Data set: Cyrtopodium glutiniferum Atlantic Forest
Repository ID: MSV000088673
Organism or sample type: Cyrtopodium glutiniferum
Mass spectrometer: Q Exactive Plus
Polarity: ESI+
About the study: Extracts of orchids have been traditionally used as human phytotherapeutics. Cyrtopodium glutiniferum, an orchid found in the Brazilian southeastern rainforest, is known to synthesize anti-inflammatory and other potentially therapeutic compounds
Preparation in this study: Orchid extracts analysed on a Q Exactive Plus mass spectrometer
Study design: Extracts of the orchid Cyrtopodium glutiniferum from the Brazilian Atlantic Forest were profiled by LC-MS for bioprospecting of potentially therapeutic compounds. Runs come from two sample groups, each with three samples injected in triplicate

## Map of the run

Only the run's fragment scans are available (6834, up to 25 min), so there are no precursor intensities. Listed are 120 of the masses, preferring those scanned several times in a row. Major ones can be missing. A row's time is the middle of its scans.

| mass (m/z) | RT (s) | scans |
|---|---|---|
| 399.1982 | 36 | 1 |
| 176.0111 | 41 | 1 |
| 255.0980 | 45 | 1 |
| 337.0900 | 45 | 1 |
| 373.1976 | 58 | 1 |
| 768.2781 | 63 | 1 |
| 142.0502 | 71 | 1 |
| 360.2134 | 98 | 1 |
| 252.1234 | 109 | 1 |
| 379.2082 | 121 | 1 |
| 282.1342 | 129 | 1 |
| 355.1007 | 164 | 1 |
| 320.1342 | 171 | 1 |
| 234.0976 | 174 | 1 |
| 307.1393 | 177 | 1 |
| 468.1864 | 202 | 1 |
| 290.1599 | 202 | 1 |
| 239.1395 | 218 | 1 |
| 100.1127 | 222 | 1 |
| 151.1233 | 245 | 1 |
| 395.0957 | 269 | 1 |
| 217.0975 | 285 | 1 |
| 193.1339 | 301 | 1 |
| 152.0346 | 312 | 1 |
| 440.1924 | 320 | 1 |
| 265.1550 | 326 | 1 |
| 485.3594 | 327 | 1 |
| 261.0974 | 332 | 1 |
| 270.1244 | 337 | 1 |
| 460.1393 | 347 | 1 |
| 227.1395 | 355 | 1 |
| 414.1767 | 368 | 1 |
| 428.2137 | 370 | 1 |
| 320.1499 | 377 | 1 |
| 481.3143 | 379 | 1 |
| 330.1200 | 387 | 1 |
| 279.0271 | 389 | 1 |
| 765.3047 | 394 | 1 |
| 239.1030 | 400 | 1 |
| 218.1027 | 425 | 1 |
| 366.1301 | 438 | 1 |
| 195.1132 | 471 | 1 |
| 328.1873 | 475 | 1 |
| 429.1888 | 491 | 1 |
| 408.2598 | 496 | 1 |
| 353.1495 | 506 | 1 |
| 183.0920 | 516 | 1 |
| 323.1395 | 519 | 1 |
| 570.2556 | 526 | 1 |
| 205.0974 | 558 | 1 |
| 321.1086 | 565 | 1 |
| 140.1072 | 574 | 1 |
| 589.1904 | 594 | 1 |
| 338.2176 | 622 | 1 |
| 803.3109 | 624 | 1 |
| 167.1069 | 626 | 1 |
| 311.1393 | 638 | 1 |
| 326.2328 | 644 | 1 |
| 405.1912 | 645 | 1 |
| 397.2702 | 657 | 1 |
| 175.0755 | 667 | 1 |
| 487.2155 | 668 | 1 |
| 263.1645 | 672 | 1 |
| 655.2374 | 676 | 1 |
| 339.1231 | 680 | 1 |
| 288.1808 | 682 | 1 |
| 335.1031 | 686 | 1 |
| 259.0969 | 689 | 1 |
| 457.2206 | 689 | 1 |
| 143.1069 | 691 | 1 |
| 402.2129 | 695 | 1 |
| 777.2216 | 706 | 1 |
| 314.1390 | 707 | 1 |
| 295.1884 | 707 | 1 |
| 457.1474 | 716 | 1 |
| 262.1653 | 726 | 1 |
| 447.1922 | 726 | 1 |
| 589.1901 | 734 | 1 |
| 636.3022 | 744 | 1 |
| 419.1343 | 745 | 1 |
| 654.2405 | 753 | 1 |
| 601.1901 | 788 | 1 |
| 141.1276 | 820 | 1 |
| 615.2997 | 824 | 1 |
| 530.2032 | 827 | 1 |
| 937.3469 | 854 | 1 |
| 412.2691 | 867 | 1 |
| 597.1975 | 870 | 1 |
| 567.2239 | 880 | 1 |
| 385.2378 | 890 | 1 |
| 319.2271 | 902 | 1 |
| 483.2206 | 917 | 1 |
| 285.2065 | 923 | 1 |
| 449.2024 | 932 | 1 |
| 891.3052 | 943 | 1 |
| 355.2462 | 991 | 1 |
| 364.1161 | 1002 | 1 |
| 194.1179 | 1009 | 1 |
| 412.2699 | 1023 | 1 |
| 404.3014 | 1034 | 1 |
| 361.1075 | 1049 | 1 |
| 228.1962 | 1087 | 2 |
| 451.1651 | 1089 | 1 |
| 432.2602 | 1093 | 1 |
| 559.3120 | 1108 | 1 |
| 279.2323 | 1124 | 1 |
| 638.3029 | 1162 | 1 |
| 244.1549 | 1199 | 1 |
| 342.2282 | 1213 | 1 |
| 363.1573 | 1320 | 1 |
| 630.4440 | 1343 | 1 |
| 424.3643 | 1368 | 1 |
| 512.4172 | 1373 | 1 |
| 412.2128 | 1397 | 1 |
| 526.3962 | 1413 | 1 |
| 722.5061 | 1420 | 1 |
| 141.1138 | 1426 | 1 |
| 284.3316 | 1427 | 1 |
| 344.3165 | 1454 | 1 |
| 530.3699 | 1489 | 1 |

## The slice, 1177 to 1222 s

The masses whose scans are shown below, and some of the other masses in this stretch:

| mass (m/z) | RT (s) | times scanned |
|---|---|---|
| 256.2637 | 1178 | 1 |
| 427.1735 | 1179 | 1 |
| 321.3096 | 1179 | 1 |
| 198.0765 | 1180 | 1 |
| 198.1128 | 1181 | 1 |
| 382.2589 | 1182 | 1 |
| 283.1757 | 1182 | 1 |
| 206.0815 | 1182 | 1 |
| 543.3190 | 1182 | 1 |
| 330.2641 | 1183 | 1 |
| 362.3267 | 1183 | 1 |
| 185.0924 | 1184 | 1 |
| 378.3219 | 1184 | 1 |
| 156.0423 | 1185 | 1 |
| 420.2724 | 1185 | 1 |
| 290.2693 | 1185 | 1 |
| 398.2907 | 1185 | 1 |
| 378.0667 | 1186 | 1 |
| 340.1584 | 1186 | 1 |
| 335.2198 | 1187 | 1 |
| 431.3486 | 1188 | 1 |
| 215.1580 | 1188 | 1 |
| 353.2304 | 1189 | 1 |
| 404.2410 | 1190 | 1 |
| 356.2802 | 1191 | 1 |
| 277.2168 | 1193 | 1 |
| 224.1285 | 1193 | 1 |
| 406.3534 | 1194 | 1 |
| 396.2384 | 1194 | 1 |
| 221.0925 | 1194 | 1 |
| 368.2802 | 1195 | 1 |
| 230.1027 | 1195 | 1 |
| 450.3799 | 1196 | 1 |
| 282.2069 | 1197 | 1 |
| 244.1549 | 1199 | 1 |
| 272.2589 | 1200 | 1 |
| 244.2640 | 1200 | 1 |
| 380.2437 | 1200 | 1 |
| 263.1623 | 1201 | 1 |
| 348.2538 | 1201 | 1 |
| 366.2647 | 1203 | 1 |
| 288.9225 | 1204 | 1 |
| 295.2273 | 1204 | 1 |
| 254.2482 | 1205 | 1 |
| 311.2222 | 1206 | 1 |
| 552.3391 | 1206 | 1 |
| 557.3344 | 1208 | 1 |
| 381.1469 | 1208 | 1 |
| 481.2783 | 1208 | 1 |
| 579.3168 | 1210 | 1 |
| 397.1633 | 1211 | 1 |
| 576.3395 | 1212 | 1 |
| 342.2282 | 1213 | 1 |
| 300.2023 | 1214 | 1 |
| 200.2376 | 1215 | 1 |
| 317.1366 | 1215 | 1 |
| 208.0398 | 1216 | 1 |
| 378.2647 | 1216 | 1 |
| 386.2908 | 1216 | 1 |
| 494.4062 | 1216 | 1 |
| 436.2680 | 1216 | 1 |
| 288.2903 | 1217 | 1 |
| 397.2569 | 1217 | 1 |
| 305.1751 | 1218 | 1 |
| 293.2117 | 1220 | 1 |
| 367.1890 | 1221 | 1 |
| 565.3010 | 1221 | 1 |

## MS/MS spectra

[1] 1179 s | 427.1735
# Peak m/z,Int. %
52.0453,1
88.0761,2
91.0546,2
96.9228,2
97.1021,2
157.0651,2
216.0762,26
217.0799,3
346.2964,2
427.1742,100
Assigned ions: 157.0651 C11H9O+, 97.1021 C7H13+, 91.0546 C7H7+. Ion C22H28NaO7+, likely [M+Na]+ of C22H28O7; structure open. Estimated probability 0.96.
Chance of each structure for C22H28O7 [M+Na]+:
C=CCc1cc(OC)c(OC(C)C(O)c2cc(OC)c(O)c(OC)c2)c(OC)c1 0.12
C=CCc1cc(OC)c(OC(C)C(O)c2cc(O)c(OC)c(OC)c2)c(OC)c1 0.06
COCC=Cc1ccc(OC(COC)C(O)c2ccc(O)c(OC)c2)c(OC)c1 0.03
none of these 0.79

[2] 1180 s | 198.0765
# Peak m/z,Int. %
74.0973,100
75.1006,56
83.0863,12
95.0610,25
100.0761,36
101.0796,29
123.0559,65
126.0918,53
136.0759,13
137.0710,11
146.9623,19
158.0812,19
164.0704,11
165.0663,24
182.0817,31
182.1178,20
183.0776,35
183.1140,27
Peaks explained: 136.0759 C8H10NO+, 126.0918 C7H12NO+, 100.0761 C5H10NO+, 83.0863 C6H11+. Ion C9H12NO4+, likely [M+H]+ of C9H11NO4; structure open. Much of the strong signal is not assigned to this ion.

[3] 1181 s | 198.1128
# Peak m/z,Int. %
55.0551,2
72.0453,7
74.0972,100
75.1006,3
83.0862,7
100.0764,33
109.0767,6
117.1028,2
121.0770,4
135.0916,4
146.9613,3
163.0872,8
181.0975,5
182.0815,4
Ion formula C10H16NO3+; adduct and structure open. Estimated probability 0.99.

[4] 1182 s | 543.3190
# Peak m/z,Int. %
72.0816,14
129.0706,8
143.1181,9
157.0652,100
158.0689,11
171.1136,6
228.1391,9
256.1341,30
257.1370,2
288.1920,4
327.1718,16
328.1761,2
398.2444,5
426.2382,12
Ion C29H43N4O6+, likely [M+H]+ of C29H42N4O6; structure open. Estimated probability 0.91.
Chance of each structure for C29H42N4O6 [M+H]+:
Arthroamide, CC1NC(=O)C(C(C)C)NC(=O)CC(C=Cc2ccccc2)OC(=O)C(C(C)C)NC(=O)C(C(C)C)NC1=O 0.18
CC(NC(=O)C(NC(=O)C=CC=Cc1ccccc1)C(C)C)C(=O)NC(C(=O)NC(C(=O)O)C(C)C)C(C)C (in silico) 0.08
none of these 0.74

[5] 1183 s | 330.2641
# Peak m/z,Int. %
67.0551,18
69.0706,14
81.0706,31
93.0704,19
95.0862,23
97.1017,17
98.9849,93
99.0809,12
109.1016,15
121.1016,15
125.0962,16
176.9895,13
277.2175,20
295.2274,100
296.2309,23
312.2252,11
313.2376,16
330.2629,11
Assigned ions: 295.2274 C18H31O3+, 95.0862 C7H11+, 81.0706 C6H9+. Ion C18H36NO4+, likely [M+NH4]+ of C18H32O4; structure open. Estimated probability 0.98.

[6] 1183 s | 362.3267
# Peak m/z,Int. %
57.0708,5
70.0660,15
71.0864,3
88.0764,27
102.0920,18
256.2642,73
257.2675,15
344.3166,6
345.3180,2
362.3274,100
Ion C20H44NO4+, likely [M+H]+ of C20H43NO4; structure open. Estimated probability 0.97.
Chance of each structure for C20H43NO4 [M+H]+:
CCCCCCCCCCCCN(CCO)CCOCCOCCO (in silico) 0.15
CCCCCCCCCCCCN(CCOCCO)CCOCCO 0.06
none of these 0.79

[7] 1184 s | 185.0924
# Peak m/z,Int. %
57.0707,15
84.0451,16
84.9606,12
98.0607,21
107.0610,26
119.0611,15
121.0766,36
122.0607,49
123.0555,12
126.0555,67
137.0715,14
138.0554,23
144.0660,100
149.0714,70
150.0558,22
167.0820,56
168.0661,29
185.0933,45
Ion formula C8H13N2O3+; adduct and structure open. Estimated probability 0.99.

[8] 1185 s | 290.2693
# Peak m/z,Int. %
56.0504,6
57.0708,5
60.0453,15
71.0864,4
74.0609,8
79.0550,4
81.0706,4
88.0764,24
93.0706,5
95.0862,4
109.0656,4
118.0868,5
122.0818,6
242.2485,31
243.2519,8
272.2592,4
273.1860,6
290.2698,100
Assigned product ions: 242.2485 C15H32NO+, 122.0818 C4H12NO3+, 88.0764 C4H10NO+, 74.0609 C3H8NO+, 60.0453 C2H6NO+, 56.0504 C3H6N+. Ion formula C16H36NO3+; adduct and structure open. Estimated probability 0.93.

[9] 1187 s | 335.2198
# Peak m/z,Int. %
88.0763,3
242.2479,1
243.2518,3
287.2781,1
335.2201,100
Comes out with scan 5, and together they fit one molecule, C18H32O4, as [M+NH4]+ there and [M+Na]+ here. So this ion is probably C18H32NaO4+.

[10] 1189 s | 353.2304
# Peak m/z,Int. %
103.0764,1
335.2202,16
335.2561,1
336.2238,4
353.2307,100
Ion formula C18H34NaO5+; adduct and structure open. Estimated probability 0.95.

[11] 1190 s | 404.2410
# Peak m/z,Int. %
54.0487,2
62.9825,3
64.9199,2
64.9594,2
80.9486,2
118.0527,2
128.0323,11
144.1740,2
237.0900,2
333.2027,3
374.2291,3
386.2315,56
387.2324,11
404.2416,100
Assigned ions: 386.2315 C21H33NNaO4+, 128.0323 C3H7NNaO3+. Ion C21H35NNaO5+, likely [M+Na]+ of C21H35NO5; structure open. Estimated probability 0.90.

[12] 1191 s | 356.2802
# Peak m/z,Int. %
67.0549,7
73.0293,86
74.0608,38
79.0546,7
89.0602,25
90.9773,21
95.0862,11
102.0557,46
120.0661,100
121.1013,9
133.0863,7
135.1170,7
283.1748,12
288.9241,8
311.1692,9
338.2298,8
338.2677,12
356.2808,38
Probably FA 17:1 amide of serine, C20H37NO4, as [M+H]+. Estimated probability 0.72.

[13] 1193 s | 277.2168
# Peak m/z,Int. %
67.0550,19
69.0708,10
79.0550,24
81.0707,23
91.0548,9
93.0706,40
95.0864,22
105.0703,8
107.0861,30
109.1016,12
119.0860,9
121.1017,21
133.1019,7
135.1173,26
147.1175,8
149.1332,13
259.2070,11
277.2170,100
Lipid FA 18:3;O (C18H30O3, [M+H-H2O]+), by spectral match.

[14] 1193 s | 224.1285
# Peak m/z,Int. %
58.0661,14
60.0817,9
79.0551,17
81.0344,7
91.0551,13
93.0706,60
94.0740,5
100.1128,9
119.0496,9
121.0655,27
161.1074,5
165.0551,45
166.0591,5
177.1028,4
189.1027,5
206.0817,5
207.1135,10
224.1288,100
Ion formula C12H18NO3+; adduct and structure open. Estimated probability 1.00.
Chance of each structure for C12H18NO3 [M]+:
tyrosine betaine, C[N+](C)(C)C(Cc1ccc(O)cc1)C(=O)O 0.10
C[N+](C)(C)CC(OC(=O)O)c1ccccc1 (in silico) 0.05
none of these 0.85

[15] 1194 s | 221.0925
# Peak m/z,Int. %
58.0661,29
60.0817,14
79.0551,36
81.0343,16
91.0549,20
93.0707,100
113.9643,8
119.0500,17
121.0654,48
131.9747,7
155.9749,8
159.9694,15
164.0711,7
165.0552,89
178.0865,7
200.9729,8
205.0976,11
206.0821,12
Tentative composition C11H13N2O3+. Estimated probability 0.65.

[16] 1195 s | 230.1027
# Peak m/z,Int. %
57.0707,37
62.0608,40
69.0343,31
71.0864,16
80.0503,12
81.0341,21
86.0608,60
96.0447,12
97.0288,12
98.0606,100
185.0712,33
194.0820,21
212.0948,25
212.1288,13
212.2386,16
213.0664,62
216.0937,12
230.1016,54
Assigned ions: 98.0606 C5H8NO+, 86.0608 C4H8NO+, 62.0608 C2H8NO+, 57.0707 C4H9+. Ion formula C10H16NO5+; adduct and structure open. Estimated probability 0.99.

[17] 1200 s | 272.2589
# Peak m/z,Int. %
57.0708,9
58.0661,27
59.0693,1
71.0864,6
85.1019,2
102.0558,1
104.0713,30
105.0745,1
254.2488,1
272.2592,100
Assigned ions: 104.0713 C4H10NO2+, 58.0661 C3H8N+. Ion C16H34NO2+, likely [M+H]+ of C16H33NO2; structure open. Estimated probability 0.91.
Chance of each structure for C16H33NO2 [M+H]+:
2-(Dodecyldimethylammonio)acetate, CCCCCCCCCCCC[N+](C)(C)CC(=O)[O-] 0.61
none of these 0.39

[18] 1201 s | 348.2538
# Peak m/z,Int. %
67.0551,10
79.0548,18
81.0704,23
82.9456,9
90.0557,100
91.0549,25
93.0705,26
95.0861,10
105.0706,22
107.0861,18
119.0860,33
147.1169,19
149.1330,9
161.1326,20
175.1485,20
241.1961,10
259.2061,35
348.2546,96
Fragments: 259.2061 C18H27O+, 119.0860 C9H11+, 93.0705 C7H9+, 90.0557 C3H8NO2+. Ion formula C21H34NO3+; adduct and structure open. Estimated probability 1.00.

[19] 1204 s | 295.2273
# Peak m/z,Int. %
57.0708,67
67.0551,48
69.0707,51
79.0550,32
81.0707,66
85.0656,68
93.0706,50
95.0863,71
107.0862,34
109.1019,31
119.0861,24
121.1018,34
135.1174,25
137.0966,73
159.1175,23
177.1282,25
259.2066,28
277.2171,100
[M+H]+ of C18H30O3. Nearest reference: FA 18:3;O; the fit is partial.

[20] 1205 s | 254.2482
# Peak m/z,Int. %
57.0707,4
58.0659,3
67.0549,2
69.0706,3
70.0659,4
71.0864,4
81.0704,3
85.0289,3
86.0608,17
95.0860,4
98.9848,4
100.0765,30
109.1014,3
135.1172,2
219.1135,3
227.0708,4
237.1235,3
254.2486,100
Assigned ions: 100.0765 C5H10NO+, 95.0860 C7H11+, 86.0608 C4H8NO+, 71.0864 C5H11+, 70.0659 C4H8N+, 57.0707 C4H9+. Ion formula C16H32NO+; adduct and structure open. Estimated probability 0.94.

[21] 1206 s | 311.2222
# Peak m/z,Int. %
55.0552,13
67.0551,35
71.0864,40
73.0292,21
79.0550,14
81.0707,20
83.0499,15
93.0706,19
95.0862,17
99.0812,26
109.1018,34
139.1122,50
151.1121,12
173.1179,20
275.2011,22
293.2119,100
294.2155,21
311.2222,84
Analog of FA 18:3;O; mass difference +15.9949, +O. Formula C18H30O4, [M+H]+. The formula is firmer than the structure.

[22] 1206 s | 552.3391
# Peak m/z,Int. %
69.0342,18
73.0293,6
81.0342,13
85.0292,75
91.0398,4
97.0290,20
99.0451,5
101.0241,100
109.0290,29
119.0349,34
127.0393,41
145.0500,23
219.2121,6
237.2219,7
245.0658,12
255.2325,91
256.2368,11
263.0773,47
Fragment formulas: 263.0773 C10H15O8+, 255.2325 C16H31O2+, 101.0241 C4H5O3+, 85.0292 C4H5O2+. Ion C26H50NO11+, likely [M+NH4]+ of C26H46O11; structure open. Estimated probability 1.00.

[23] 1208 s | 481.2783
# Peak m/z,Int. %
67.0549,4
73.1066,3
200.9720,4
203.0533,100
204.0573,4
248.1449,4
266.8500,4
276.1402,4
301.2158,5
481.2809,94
Ion C24H42NaO8+, likely [M+Na]+ of C24H42O8; structure open. Estimated probability 0.92.

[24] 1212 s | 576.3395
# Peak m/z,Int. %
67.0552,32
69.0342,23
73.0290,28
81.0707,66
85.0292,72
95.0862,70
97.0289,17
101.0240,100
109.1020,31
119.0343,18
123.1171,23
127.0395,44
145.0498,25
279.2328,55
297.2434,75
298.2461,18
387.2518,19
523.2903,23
Ion C28H50NO11+, likely [M+NH4]+ of C28H46O11; structure open. Estimated probability 0.96.

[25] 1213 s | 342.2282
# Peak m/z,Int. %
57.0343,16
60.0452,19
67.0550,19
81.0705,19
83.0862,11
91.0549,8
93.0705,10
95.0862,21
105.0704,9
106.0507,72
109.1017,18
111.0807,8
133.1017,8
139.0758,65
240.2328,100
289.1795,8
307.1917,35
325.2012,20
Assigned product ions: 307.1917 C18H27O4+, 240.2328 C15H30NO+, 139.0758 C8H11O2+. Tentative composition C18H32NO5+. Estimated probability 0.82.

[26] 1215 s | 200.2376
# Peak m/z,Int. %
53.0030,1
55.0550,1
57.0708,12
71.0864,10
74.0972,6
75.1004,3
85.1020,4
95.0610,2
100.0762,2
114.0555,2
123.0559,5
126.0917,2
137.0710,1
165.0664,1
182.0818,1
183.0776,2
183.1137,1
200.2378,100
Ion formula C13H30N+; adduct and structure open. Estimated probability 1.00.

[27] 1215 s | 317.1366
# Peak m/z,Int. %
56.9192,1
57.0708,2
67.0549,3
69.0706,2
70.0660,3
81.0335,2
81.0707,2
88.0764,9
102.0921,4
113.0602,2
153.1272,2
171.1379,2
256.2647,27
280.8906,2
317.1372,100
Small ions: 113.0602 C6H9O2+, 102.0921 C5H12NO+, 88.0764 C4H10NO+, 69.0706 C5H9+, 67.0549 C5H7+.

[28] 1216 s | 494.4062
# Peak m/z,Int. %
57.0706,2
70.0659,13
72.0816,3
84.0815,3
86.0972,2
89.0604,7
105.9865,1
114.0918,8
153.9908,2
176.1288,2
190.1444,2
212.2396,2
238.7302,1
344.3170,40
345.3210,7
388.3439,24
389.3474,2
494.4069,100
Peaks explained: 388.3439 C22H46NO4+, 344.3170 C20H42NO3+. Ion C26H56NO7+, likely [M+H]+ of C26H55NO7; structure open. Estimated probability 0.92.
Chance of each structure for C26H55NO7 [M+H]+:
CCCCCCCCCCCCN(CCOCCOCCO)CCOCCOCCOCCO (in silico) 0.22
none of these 0.78

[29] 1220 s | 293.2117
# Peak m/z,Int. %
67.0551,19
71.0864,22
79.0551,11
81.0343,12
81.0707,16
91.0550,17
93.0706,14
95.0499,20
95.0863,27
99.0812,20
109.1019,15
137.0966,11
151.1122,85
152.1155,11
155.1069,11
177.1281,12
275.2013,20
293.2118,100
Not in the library, but it fragments like FA 18:3;O offset by -2.0157 = -H2. Formula C18H28O3, [M+H]+. The link is tentative.

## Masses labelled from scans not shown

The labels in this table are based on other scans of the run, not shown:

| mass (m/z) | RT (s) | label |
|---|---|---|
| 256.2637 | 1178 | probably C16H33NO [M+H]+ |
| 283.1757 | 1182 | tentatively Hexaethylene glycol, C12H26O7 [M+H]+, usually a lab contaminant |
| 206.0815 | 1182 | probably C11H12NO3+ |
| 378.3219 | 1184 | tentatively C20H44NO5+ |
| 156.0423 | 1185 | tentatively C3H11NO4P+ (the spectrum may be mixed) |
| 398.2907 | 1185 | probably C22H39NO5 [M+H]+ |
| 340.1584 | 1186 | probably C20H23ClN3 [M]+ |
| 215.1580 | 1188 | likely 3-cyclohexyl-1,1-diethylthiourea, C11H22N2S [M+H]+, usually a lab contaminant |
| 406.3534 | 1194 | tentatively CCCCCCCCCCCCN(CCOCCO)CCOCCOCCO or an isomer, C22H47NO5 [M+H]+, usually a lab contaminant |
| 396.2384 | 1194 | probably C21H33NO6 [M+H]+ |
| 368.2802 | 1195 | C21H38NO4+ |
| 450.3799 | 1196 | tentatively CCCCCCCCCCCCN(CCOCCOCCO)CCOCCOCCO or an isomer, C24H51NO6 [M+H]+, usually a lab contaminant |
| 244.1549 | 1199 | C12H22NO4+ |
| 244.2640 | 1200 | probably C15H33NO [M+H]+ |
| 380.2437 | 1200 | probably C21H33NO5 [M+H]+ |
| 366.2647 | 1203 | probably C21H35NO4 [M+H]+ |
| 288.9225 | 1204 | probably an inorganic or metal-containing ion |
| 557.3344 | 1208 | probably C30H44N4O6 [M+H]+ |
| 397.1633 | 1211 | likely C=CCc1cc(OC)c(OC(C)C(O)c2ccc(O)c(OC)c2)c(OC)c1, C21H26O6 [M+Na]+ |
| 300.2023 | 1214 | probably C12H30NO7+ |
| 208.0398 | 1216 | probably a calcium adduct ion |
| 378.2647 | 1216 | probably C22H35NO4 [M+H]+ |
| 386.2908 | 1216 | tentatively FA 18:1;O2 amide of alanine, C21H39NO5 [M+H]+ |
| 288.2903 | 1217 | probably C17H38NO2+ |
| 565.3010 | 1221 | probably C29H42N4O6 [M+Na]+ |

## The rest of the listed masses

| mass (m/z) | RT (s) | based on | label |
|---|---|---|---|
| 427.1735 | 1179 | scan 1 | probably C22H28O7 [M+Na]+ |
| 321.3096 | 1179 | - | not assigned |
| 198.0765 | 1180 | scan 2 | probably C9H11NO4 [M+H]+ (the spectrum may be mixed) |
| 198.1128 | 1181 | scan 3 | C10H16NO3+ |
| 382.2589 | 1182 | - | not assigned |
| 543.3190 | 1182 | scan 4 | probably C29H42N4O6 [M+H]+ |
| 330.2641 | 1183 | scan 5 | probably C18H32O4 [M+NH4]+ |
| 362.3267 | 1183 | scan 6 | probably C20H43NO4 [M+H]+ |
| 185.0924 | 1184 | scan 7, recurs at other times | C8H13N2O3+ (perhaps background, or a peak's tail) |
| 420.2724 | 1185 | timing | probably [M+Na]+ of the molecule that gives 398.2907 (C22H39NO5) |
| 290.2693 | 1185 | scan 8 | C16H36NO3+ |
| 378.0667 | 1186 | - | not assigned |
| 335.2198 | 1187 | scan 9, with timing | probably [M+Na]+ of the molecule that gives 330.2641 (C18H32O4) |
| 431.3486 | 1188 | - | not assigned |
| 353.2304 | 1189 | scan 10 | C18H34NaO5+ |
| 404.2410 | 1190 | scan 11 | probably C21H35NO5 [M+Na]+ |
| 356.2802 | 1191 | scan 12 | likely FA 17:1 amide of serine, C20H37NO4 [M+H]+ |
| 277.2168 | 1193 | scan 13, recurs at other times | putatively FA 18:3;O, C18H30O3 [M+H-H2O]+ (perhaps background, or a peak's tail) |
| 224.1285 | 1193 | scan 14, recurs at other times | C12H18NO3+ (perhaps background, or a peak's tail) |
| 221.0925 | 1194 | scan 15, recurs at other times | tentatively C11H13N2O3+ (perhaps background, or a peak's tail) |
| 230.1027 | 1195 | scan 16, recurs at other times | C10H16NO5+ (perhaps background, or a peak's tail) |
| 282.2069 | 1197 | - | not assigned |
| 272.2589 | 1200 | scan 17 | probably C16H33NO2 [M+H]+ |
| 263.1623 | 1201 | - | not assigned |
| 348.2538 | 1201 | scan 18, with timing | probably [M+H-H2O]+ of the molecule that gives 366.2647 (C21H35NO4) |
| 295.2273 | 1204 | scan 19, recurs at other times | tentatively FA 18:3;O or an isomer, C18H30O3 [M+H]+ (perhaps background, or a peak's tail) |
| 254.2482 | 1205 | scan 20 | C16H32NO+ |
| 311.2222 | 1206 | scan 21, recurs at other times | probably C18H30O4 [M+H]+ (perhaps background, or a peak's tail) |
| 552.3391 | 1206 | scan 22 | probably C26H46O11 [M+NH4]+ |
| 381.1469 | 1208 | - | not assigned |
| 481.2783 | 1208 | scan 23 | probably C24H42O8 [M+Na]+ |
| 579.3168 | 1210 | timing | probably [M+Na]+ of the molecule that gives 557.3344 (C30H44N4O6) |
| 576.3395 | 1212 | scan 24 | probably C28H46O11 [M+NH4]+ |
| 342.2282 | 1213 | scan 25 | tentatively C18H32NO5+ |
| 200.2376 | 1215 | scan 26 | C13H30N+ |
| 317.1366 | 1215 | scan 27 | not assigned |
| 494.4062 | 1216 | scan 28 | probably C26H55NO7 [M+H]+ |
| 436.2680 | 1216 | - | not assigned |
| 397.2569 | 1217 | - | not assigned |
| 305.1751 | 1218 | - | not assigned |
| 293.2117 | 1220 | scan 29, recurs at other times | probably C18H28O3 [M+H]+ (perhaps background, or a peak's tail) |
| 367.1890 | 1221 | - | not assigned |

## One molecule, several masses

- At 1183 s, 2 masses probably come from one molecule, C18H32O4: 330.2641 [M+NH4]+ and 335.2198 [M+Na]+.
- At 1185 s, 2 masses probably come from one molecule, C22H39NO5: 398.2907 [M+H]+ and 420.2724 [M+Na]+.
- At 1203 s, 2 masses probably come from one molecule, C21H35NO4: 366.2647 [M+H]+ and 348.2538 [M+H-H2O]+.
- At 1208 s, 2 masses probably come from one molecule, C30H44N4O6: 557.3344 [M+H]+ and 579.3168 [M+Na]+.